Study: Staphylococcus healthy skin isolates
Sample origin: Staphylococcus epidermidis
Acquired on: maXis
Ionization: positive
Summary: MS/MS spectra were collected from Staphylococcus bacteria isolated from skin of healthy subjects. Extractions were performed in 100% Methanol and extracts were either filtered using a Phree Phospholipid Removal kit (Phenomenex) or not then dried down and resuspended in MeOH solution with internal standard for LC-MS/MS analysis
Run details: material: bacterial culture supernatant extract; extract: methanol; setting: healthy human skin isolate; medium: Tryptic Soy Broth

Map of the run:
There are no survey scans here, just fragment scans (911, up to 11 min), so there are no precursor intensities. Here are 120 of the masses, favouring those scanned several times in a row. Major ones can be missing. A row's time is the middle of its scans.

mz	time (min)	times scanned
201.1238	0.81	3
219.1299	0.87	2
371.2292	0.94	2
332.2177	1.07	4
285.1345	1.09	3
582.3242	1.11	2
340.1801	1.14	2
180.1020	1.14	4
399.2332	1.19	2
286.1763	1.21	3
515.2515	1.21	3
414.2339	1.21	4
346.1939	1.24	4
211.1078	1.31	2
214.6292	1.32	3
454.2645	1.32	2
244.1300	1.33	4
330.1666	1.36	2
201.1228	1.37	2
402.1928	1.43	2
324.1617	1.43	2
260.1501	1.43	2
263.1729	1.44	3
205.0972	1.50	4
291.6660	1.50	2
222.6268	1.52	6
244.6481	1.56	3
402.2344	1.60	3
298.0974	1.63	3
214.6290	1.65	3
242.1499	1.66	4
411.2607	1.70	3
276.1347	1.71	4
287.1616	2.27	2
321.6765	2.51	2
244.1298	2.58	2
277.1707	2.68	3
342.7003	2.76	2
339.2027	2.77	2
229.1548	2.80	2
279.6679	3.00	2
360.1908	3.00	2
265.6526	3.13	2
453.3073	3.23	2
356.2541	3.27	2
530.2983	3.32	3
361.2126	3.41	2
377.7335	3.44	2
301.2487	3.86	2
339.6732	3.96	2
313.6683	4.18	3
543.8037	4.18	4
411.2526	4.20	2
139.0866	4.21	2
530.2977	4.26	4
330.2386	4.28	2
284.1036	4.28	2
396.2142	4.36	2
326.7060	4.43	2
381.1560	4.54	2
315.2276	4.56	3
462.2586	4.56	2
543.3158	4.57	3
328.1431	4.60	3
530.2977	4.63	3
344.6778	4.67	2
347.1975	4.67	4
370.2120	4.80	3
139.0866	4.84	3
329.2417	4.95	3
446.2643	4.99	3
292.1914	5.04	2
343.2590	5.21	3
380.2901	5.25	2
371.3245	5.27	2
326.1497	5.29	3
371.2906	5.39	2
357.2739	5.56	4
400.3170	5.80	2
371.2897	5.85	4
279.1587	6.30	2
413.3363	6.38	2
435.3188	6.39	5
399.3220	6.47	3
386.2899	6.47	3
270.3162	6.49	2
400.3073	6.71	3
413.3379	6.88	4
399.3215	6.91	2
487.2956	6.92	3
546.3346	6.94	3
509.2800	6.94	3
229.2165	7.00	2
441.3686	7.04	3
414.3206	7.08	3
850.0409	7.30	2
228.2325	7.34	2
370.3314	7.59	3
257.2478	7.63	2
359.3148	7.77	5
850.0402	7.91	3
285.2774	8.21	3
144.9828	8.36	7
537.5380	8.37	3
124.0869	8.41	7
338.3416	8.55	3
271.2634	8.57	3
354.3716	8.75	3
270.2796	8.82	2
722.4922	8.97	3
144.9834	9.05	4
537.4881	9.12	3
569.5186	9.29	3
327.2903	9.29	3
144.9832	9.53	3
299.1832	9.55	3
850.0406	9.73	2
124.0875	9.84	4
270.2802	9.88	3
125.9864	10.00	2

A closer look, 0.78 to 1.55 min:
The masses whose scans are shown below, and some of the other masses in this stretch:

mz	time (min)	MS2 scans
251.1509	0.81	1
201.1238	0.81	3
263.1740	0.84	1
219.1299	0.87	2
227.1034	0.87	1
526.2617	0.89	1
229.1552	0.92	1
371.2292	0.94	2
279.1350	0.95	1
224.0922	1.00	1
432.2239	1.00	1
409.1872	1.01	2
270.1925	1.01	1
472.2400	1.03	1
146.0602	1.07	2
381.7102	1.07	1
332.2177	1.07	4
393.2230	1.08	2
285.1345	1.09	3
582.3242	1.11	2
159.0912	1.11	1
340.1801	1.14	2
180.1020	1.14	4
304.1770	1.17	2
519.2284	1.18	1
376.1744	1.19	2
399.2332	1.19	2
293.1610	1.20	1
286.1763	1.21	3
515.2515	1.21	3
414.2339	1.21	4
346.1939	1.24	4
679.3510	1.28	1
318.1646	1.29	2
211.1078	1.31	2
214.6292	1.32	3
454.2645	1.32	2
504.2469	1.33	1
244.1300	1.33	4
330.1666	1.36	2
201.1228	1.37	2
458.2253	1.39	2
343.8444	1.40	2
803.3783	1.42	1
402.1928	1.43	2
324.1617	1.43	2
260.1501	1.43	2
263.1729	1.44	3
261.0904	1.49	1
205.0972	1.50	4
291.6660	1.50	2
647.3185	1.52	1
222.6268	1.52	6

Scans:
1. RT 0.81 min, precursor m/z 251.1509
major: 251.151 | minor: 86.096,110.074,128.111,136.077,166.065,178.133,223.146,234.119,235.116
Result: Ion formula probably C12H19N4O2+. This scan alone may not settle the call.

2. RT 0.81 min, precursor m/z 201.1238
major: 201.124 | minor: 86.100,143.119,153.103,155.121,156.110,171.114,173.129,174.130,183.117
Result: Likely formula C9H16N2O3 ([M+H]+, ion C9H17N2O3+). This scan alone may not settle the call. Confidence 0.78.
Peak assignments:
- m/z 143.119 C7H15N2O+ (C2H2O2 lost)
- m/z 153.103 C8H13N2O+ (CH4O2 lost)
- m/z 171.114 C8H15N2O2+ (CH2O lost)
- m/z 173.129 C8H17N2O2+ (CO lost)
- m/z 201.124 precursor
Chance of each structure for C9H16N2O3 [M+H]+:
- Cyclo-(Ile-Ser), CCC(C)C1NC(=O)C(CO)NC1=O: 5%
- CC(C)CC1N=C(O)C(CO)N=C1O: 5%
- not listed: 90%

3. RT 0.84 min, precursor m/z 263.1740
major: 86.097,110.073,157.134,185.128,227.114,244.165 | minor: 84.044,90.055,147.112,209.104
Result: Neutral losses: C6H6 to 185.128. Small ions: 90.055 C3H8NO2+, 86.097 C5H12N+. Commonly read as 86.097 (leucine or isoleucine immonium), though other structures fit.

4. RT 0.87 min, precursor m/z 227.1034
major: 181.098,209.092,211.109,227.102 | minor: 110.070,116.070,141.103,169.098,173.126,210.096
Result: Ion formula probably C10H15N2O4+. Confidence 0.66.
Peak assignments:
- m/z 116.070 C5H10NO2+ (C5H5NO2 lost)
- m/z 141.103 C7H13N2O+ (C3H2O3 lost)
- m/z 169.098 C8H13N2O2+ (C2H2O2 lost)
- m/z 181.098 C9H13N2O2+ (CH2O2 lost)
- m/z 209.092 C10H13N2O3+ (H2O lost)
- m/z 227.102 precursor
Chance of each structure for C10H14N2O4 [M+H]+:
- Cyclo(Pro-Glu), O=C(O)CCC1NC(=O)C2CCCN2C1=O: 35%
- not listed: 65%

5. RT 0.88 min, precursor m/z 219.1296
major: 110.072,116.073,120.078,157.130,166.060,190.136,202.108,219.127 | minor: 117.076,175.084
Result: No annotation.

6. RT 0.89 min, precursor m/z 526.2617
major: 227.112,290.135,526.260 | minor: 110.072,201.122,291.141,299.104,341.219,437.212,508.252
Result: [M+H]+ of C22H35N7O8; a weak lead is CC(C)CC(NC(=O)CNC(=O)C(N)CCC(=O)O)C(=O)NC(Cc1cnc[nH]1)C(=O)NC(C)C(=O)O or something close to it. This scan alone may not settle the call. Confidence 0.51.
Peak assignments:
- m/z 110.072 C5H8N3+
- m/z 437.212 C19H29N6O6+ (C3H7NO2 lost)
- m/z 508.252 C22H34N7O7+ (H2O lost)
- m/z 526.260 precursor
Chance of each structure for C22H35N7O8 [M+H]+:
- CC(C)CC(NC(=O)CNC(=O)C(N)CCC(=O)O)C(=O)NC(Cc1cnc[nH]1)C(=O)NC(C)C(=O)O: 22%
- CCC(C)C(NC(=O)CNC(=O)C(N)CCC(=O)O)C(=O)NC(Cc1cnc[nH]1)C(=O)NC(C)C(=O)O (in silico): 3%
- not listed: 75%

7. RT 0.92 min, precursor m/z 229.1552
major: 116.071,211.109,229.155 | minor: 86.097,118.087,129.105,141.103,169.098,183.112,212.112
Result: Ion formula probably C11H21N2O3+. Confidence 0.69.
Peak assignments:
- m/z 86.097 C5H12N+ (C6H9NO3 lost)
- m/z 116.071 C5H10NO2+ (C6H11NO lost)
- m/z 118.087 C5H12NO2+ (C6H9NO lost)
- m/z 141.103 C7H13N2O+ (C4H8O2 lost)
- m/z 169.098 C8H13N2O2+ (C3H8O lost)
- m/z 183.112 C9H15N2O2+ (C2H6O lost)
- m/z 229.155 precursor
Chance of each structure for C11H20N2O3 [M+H]+:
- H-Ile-Pro-OH, CCC(C)C(N)C(=O)N1CCCC1C(=O)O: 12%
- Leucylproline, CC(C)CC(N)C(=O)N1CCCC1C(=O)O: 11%
- not listed: 77%

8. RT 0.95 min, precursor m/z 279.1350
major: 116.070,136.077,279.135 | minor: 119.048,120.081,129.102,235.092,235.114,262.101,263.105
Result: [M+H]+ of C14H18N2O4; probably tyrosyl-proline, NC(Cc1ccc(O)cc1)C(=O)N1CCCC1C(=O)O or a near isomer. Confidence 0.74. Class: Carboxylic acids and derivatives.
Peak assignments:
- m/z 116.070 C5H10NO2+ (C9H9NO2 lost)
- m/z 119.048 C8H7O+ (C6H12N2O3 lost)
- m/z 120.081 C8H10N+ (C6H9NO4 lost)
- m/z 129.102 C6H13N2O+ (C8H6O3 lost)
- m/z 136.077 C8H10NO+ (C6H9NO3 lost)
- m/z 263.105 C13H15N2O4+ (CH4 lost)
- m/z 279.135 precursor
Chance of each structure for C14H18N2O4 [M+H]+:
- tyrosyl-proline, NC(Cc1ccc(O)cc1)C(=O)N1CCCC1C(=O)O: 45%
- not listed: 55%

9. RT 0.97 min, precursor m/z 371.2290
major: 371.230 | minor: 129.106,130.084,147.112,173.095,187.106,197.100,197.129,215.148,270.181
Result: Ion formula probably C17H31N4O5+. This scan alone may not settle the call. Confidence 0.77.
Peak assignments:
- m/z 147.112 C6H15N2O2+
- m/z 173.095 C12H13O+
- m/z 187.106 C8H15N2O3+ (C9H16N2O2 lost)
- m/z 197.129 C10H17N2O2+ (C7H14N2O3 lost)
- m/z 270.181 C13H24N3O3+ (C4H7NO2 lost)
- m/z 371.230 precursor

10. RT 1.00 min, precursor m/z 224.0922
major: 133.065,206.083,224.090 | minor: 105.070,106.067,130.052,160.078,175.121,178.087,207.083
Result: Ion formula probably C11H14NO4+. Confidence 0.80.
Peak assignments:
- m/z 105.070 C8H9+ (C3H5NO4 lost)
- m/z 106.067 C7H8N+ (C4H6O4 lost)
- m/z 133.065 C9H9O+ (C2H5NO3 lost)
- m/z 178.087 C10H12NO2+ (CH2O2 lost)
- m/z 206.083 C11H12NO3+ (H2O lost)
- m/z 224.090 precursor
Chance of each structure for C11H13NO4 [M+H]+:
- CC1(C(=O)O)NCCc2cc(O)c(O)cc21: 39%
- not listed: 61%

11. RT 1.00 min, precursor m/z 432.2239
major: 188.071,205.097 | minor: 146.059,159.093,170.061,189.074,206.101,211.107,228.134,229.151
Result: [M+H]+ of C21H29N5O5; a weak lead is CC(C)CC(NC(=O)C(N)CC(N)=O)C(=O)NC(Cc1c[nH]c2ccccc12)C(=O)O or something close to it. Confidence 0.52. Class: Polypeptides.
Peak assignments:
- m/z 188.071 C11H10NO2+
- m/z 205.097 C11H13N2O2+
Chance of each structure for C21H29N5O5 [M+H]+:
- CC(C)CC(NC(=O)C(N)CC(N)=O)C(=O)NC(Cc1c[nH]c2ccccc12)C(=O)O: 23%
- CCC(C)C(NC(=O)C(N)CC(N)=O)C(=O)NC(Cc1c[nH]c2ccccc12)C(=O)O: 7%
- not listed: 70%

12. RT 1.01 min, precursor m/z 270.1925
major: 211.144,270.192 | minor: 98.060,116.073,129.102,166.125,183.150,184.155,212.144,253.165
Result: [M+H]+ of C12H23N5O2; a weak lead is cyclo(L-Leu-Arg), CC(C)CC1NC(=O)C(CCCNC(=N)N)NC1=O or something close to it. Confidence 0.50.
Peak assignments:
- m/z 98.060 C5H8NO+ (C7H16N4O lost)
- m/z 129.102 C6H13N2O+ (C6H11N3O lost)
- m/z 166.125 C10H16NO+ (C2H8N4O lost)
- m/z 183.150 C10H19N2O+ (C2H5N3O lost)
- m/z 211.144 C11H19N2O2+ (CH5N3 lost)
- m/z 253.165 C12H21N4O2+ (NH3 lost)
- m/z 270.192 precursor
Chance of each structure for C12H23N5O2 [M+H]+:
- cyclo(L-Leu-Arg), CC(C)CC1NC(=O)C(CCCNC(=N)N)NC1=O: 36%
- CCC(C)C1NC(=O)C(CCCNC(=N)N)NC1=O (in silico): 8%
- not listed: 56%

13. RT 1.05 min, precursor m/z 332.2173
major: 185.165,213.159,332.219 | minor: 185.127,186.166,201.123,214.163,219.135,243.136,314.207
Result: Likely formula C15H29N3O5 ([M+H]+, ion C15H30N3O5+). Confidence 0.80.
Peak assignments:
- m/z 185.127 C9H17N2O2+ (C6H13NO3 lost)
- m/z 185.165 C10H21N2O+ (C5H9NO4 lost)
- m/z 201.123 C9H17N2O3+ (C6H13NO2 lost)
- m/z 213.159 C11H21N2O2+ (C4H9NO3 lost)
- m/z 219.135 C9H19N2O4+ (C6H11NO lost)
- m/z 314.207 C15H28N3O4+ (H2O lost)
- m/z 332.219 precursor
Chance of each structure for C15H29N3O5 [M+H]+:
- Leu-Val-Thr, CC(C)CC(N)C(=O)NC(C(=O)NC(C(=O)O)C(C)O)C(C)C: 15%
- Ile-Val-Thr, CCC(C)C(N)C(=O)NC(C(=O)NC(C(=O)O)C(C)O)C(C)C: 8%
- not listed: 77%

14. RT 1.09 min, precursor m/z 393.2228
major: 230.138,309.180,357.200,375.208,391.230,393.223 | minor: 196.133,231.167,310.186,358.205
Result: Ion formula probably C17H33N2O8+. Confidence 0.55.
Peak assignments:
- m/z 196.133 C11H18NO2+ (C6H15NO6 lost)
- m/z 230.138 C11H20NO4+ (C6H13NO4 lost)
- m/z 309.180 C16H25N2O4+
- m/z 357.200 C17H29N2O6+ (2 H2O lost)
- m/z 375.208 C17H31N2O7+ (H2O lost)
- m/z 393.223 precursor

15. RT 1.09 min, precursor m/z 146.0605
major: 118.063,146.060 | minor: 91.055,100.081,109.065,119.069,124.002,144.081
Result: The ion is C9H8NO+. This scan alone may not settle the call. Confidence 0.98.
Peak assignments:
- m/z 91.055 C7H7+ (C2HNO lost)
- m/z 118.063 C8H8N+ (CO lost)
- m/z 146.060 precursor

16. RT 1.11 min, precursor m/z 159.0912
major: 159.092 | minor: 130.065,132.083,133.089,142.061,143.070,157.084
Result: Likely formula C10H10N2 ([M+H]+, ion C10H11N2+). Confidence 0.73.
Peak assignments:
- m/z 130.065 C9H8N+ (CH3N lost)
- m/z 132.083 C9H10N+ (HCN lost)
- m/z 159.092 precursor
Chance of each structure:
- 1,2,3,4-tetrahydropyrrolo[2,3-b]indole, c1ccc2c3c([nH]c2c1)NCC3 as [M+H]+: 19%
- 2-amino-1-(1H-indol-3-yl)ethanol, NCC(O)c1c[nH]c2ccccc12 as [M+H-H2O]+: 3%
- not listed: 78%

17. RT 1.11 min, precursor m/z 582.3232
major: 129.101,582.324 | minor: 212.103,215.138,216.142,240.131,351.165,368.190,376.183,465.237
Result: Likely formula C26H43N7O8 ([M+H]+, ion C26H44N7O8+). This scan alone may not settle the call. Confidence 0.79.
Peak assignments:
- m/z 212.103 C9H14N3O3+
- m/z 215.138 C10H19N2O3+
- m/z 240.131 C6H18N5O5+
- m/z 465.237 C22H33N4O7+ (C4H11N3O lost)
- m/z 582.324 precursor
Chance of each structure for C26H43N7O8 [M+H]+:
- CC(C)C(NC(=O)C1CCCN1C(=O)C(CCCCN)NC(=O)C(CCC(N)=O)NC(=O)C1CCC(=O)N1)C(=O)O (in silico): 11%
- not listed: 89%

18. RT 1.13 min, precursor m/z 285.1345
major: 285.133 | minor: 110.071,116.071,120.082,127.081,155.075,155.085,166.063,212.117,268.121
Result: Ion formula probably C15H17N4O2+. This scan alone may not settle the call.

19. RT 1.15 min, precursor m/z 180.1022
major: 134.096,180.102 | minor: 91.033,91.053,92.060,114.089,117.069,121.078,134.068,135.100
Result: Ion formula probably C10H14NO2+. Another ion of the same compound would help confirm this. Confidence 0.53.
Peak assignments:
- m/z 91.053 C7H7+ (C3H7NO2 lost)
- m/z 117.069 C9H9+ (CH5NO2 lost)
- m/z 134.096 C9H12N+ (CH2O2 lost)
- m/z 180.102 precursor

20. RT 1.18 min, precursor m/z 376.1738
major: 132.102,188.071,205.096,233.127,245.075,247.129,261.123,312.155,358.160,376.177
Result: Formula candidates: C15H26N3O8+, score 0.09.

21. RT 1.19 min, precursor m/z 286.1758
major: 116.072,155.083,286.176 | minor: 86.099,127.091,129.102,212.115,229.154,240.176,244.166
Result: Ion formula probably C13H24N3O4+. This scan alone may not settle the call.

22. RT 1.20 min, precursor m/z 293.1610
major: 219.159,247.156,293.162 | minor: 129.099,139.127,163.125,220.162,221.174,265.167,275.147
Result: Ion formula probably C14H21N4O3+. This scan alone may not settle the call. Confidence 0.73.
Peak assignments:
- m/z 163.125 C10H15N2+ (C4H6N2O3 lost)
- m/z 219.159 C12H19N4+ (C2H2O3 lost)
- m/z 221.174 C12H21N4+ (C2O3 lost)
- m/z 247.156 C13H19N4O+ (CH2O2 lost)
- m/z 265.167 C13H21N4O2+ (CO lost)
- m/z 293.162 precursor

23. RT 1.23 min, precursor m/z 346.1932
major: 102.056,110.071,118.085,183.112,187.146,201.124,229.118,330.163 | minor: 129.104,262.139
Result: Likely formula C15H27N3O6 ([M+H]+, ion C15H28N3O6+). Confidence 0.77.
Peak assignments:
- m/z 102.056 C4H8NO2+
- m/z 110.071 C5H8N3+
- m/z 118.085 C5H12NO2+
- m/z 129.104 C6H13N2O+
- m/z 183.112 C9H15N2O2+ (C6H13NO4 lost)
- m/z 201.124 C9H17N2O3+ (C6H11NO3 lost)
- m/z 229.118 C10H17N2O4+ (C5H11NO2 lost)
- m/z 262.139 C10H20N3O5+ (C5H8O lost)
- m/z 330.163 C14H24N3O6+ (CH4 lost)
Chance of each structure for C15H27N3O6 [M+H]+:
- Glu-Val-Val, CC(C)C(NC(=O)C(NC(=O)C(N)CCC(=O)O)C(C)C)C(=O)O: 36%
- not listed: 64%

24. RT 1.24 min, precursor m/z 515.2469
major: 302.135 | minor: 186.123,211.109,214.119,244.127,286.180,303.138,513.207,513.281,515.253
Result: Likely formula C21H34N6O9 ([M+H]+, ion C21H35N6O9+). Confidence 0.89.
Peak assignments:
- m/z 186.123 C8H16N3O2+
- m/z 214.119 C9H16N3O3+
- m/z 286.180 C18H24NO2+
- m/z 302.135 C12H20N3O6+
Chance of each structure for C21H34N6O9 [M+H]+:
- CC(C)C(NC(=O)C(N)CC(N)=O)C(=O)N1CCCC1C(=O)NCC(=O)NC(CCC(=O)O)C(=O)O (in silico): 13%
- not listed: 87%

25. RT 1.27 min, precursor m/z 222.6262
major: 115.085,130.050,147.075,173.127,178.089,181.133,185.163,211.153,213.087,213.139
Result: No annotation.

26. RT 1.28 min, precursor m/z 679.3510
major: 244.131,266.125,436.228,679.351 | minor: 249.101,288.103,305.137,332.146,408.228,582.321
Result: Ion formula probably C29H47N10O9+. Confidence 0.58.
Chance of each structure for C29H46N10O9 [M+H]+:
- CC(C)CC(NC(=O)CNC(=O)C(CCC(N)=O)NC(=O)C(N)Cc1cnc[nH]1)C(=O)N1CCCC1C(=O)NC(CCC(N)=O)C(=O)O: 43%
- not listed: 57%

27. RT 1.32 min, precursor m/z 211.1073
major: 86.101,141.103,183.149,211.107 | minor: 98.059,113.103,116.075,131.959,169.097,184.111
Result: Ion formula probably C10H15N2O3+. This scan alone may not settle the call.

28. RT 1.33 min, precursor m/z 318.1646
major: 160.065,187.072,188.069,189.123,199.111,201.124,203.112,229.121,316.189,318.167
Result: Ion formula probably C13H24N3O6+. This scan alone may not settle the call. Confidence 0.74.
Peak assignments:
- m/z 187.072 C7H11N2O4+ (C6H13NO2 lost)
- m/z 188.069 C11H10NO2+
- m/z 189.123 C8H17N2O3+ (C5H7NO3 lost)
- m/z 201.124 C9H17N2O3+ (C4H7NO3 lost)
- m/z 318.167 precursor
Chance of each structure for C13H23N3O6 [M+H]+:
- Glu-Gly-Ile, CCC(C)C(NC(=O)CNC(=O)C(N)CCC(=O)O)C(=O)O: 11%
- Glu-Gly-Leu, CC(C)CC(NC(=O)CNC(=O)C(N)CCC(=O)O)C(=O)O: 3%
- not listed: 86%

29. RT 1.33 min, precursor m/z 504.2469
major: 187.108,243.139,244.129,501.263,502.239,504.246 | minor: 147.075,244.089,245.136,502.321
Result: Likely formula C24H33N5O7 ([M+H]+, ion C24H34N5O7+). This scan alone may not settle the call. Confidence 0.83.
Peak assignments:
- m/z 187.108 C8H15N2O3+
- m/z 243.139 C16H19O2+
- m/z 244.129 C10H18N3O4+
- m/z 245.136 C12H21O5+
- m/z 504.246 precursor
Chance of each structure for C24H33N5O7 [M+H]+:
- NC(=O)CCC(NC(=O)C1CCCN1C(=O)C(Cc1ccc(O)cc1)NC(=O)C1CCCN1)C(=O)O (in silico): 13%
- not listed: 87%

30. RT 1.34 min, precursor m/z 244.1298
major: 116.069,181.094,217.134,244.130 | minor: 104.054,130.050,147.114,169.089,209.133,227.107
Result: Small ions: 116.069 C5H10NO2+.

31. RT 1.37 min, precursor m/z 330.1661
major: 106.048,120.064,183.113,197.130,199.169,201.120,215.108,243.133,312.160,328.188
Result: Ion formula probably C14H24N3O6+. This scan alone may not settle the call. Confidence 0.71.
Peak assignments:
- m/z 106.048 C3H8NO3+
- m/z 120.064 C4H10NO3+
- m/z 183.113 C9H15N2O2+ (C5H9NO4 lost)
- m/z 197.130 C10H17N2O2+ (C4H7NO4 lost)
- m/z 199.169 C12H23O2+ (C2HN3O4 lost)
- m/z 243.133 C11H19N2O4+ (C3H5NO2 lost)

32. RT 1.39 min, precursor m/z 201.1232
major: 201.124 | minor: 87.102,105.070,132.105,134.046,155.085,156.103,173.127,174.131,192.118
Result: The ion is C9H17N2O3+. This scan alone may not settle the call.

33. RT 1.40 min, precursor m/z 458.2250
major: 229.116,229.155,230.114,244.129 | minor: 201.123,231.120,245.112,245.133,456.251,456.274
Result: Likely formula C19H31N5O8 ([M+H]+, ion C19H32N5O8+). Confidence 0.77.
Peak assignments:
- m/z 201.123 C9H17N2O3+
- m/z 229.155 C11H21N2O3+
- m/z 230.114 C9H16N3O4+
- m/z 244.129 C10H18N3O4+
- m/z 245.112 C10H17N2O5+
Chance of each structure for C19H31N5O8 [M+H]+:
- CC(C)C(NC(=O)C(N)CCC(=O)O)C(=O)N1CCCC1C(=O)NC(CC(N)=O)C(=O)O (in silico): 16%
- not listed: 84%

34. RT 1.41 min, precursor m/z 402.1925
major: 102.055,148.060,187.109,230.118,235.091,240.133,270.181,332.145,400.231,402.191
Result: Small ions: 102.055 C4H8NO2+.

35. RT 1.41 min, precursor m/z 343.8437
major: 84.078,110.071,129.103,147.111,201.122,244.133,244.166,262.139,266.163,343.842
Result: No annotation.

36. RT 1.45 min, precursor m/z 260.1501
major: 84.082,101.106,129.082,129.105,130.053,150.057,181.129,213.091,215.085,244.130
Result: Ion formula probably C12H22NO5+. This scan alone may not settle the call. Some main peaks are unassigned, so the spectrum may be mixed.

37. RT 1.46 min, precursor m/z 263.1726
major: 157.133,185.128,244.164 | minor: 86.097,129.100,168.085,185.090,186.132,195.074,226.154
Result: Neutral losses: C6H6 to 185.128. Small ions: 86.097 C5H12N+.

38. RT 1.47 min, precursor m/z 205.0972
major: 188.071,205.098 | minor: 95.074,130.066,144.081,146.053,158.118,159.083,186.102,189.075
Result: [M+H]+ of C11H12N2O2, probably Tryptophan, NC(Cc1c[nH]c2ccccc12)C(=O)O. This scan alone may not settle the call. Confidence 0.87.
Peak assignments:
- m/z 130.066 C9H8N+ indolylmethyl (quinolinium)
- m/z 144.081 C10H10N+ (CH3NO2 lost)
- m/z 188.071 C11H10NO2+ (NH3 lost)
- m/z 205.098 precursor
Chance of each structure for C11H12N2O2 [M+H]+:
- Tryptophan, NC(Cc1c[nH]c2ccccc12)C(=O)O: 87%
- not listed: 13%

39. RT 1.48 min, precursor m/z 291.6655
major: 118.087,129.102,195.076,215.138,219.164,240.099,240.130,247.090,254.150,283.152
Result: Not annotated.

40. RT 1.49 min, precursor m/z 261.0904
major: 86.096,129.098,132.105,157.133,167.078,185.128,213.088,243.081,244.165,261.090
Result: [M+H]+ of C10H16N2O4S; a weak lead is PyroGlu-Met, CSCCC(NC(=O)C1CCC(=O)N1)C(=O)O or something close to it. This scan alone may not settle the call. Confidence 0.66.
Peak assignments:
- m/z 86.096 C5H12N+ (C5H5NO4S lost)
- m/z 157.133 C8H17N2O+ (C2O3S lost)
- m/z 185.128 C9H17N2O2+ (CO2S lost)
- m/z 213.088 C9H13N2O4+ (CH4S lost)
- m/z 243.081 C10H15N2O3S+ (H2O lost)
- m/z 261.090 precursor
Chance of each structure for C10H16N2O4S [M+H]+:
- PyroGlu-Met, CSCCC(NC(=O)C1CCC(=O)N1)C(=O)O: 27%
- not listed: 73%

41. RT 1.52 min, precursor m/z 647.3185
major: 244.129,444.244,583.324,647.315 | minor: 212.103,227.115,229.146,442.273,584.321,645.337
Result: Ion formula probably C26H47N8O9S+. This scan alone may not settle the call. Confidence 0.77.
Peak assignments:
- m/z 212.103 C9H14N3O3+
- m/z 647.315 precursor

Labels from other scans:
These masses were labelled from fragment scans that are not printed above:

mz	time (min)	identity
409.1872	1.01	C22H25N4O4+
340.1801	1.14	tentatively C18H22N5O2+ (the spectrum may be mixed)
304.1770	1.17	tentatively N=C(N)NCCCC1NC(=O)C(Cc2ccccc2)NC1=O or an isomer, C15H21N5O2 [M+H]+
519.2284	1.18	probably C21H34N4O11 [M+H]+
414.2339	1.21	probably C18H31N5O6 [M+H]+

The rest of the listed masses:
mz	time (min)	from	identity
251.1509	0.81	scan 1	tentatively C12H19N4O2+
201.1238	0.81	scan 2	probably C9H16N2O3 [M+H]+
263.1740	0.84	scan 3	no label
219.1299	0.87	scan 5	no label
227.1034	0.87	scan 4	tentatively C10H15N2O4+
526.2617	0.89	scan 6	tentatively CC(C)CC(NC(=O)CNC(=O)C(N)CCC(=O)O)C(=O)NC(Cc1cnc[nH]1)C(=O)NC(C)C(=O)O or an isomer, C22H35N7O8 [M+H]+
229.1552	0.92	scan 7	tentatively C11H21N2O3+
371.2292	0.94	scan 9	tentatively C17H31N4O5+
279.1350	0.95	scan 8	likely tyrosyl-proline or an isomer, C14H18N2O4 [M+H]+
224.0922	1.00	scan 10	tentatively C11H14NO4+
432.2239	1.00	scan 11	tentatively CC(C)CC(NC(=O)C(N)CC(N)=O)C(=O)NC(Cc1c[nH]c2ccccc12)C(=O)O or an isomer, C21H29N5O5 [M+H]+
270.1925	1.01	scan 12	tentatively cyclo(L-Leu-Arg) or an isomer, C12H23N5O2 [M+H]+
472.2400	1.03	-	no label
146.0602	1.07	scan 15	probably C9H8NO+
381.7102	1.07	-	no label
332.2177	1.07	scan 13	probably C15H29N3O5 [M+H]+
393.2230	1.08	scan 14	tentatively C17H33N2O8+
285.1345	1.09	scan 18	tentatively C15H17N4O2+
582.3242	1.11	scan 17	probably C26H43N7O8 [M+H]+
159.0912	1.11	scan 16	probably C10H10N2 [M+H]+
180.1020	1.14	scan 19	tentatively C10H14NO2+
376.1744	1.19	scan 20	no label
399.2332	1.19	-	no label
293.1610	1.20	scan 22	tentatively C14H21N4O3+
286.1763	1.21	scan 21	tentatively C13H24N3O4+
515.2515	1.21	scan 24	probably C21H34N6O9 [M+H]+
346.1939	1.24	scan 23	probably C15H27N3O6 [M+H]+
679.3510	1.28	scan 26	tentatively C29H47N10O9+
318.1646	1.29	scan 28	tentatively C13H24N3O6+
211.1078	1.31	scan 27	tentatively C10H15N2O3+
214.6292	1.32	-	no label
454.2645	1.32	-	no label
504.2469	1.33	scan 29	probably C24H33N5O7 [M+H]+
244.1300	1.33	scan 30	no label
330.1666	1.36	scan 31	tentatively C14H24N3O6+
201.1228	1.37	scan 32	probably C9H17N2O3+
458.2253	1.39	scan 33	probably C19H31N5O8 [M+H]+
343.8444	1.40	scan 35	no label
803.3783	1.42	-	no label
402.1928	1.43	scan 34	no label
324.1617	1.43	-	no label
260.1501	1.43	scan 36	tentatively C12H22NO5+ (the spectrum may be mixed)
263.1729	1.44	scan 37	no label
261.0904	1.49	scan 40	tentatively PyroGlu-Met or an isomer, C10H16N2O4S [M+H]+
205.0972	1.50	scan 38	likely Tryptophan, C11H12N2O2 [M+H]+
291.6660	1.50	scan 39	no label
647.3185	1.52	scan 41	tentatively C26H47N8O9S+
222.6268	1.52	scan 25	no label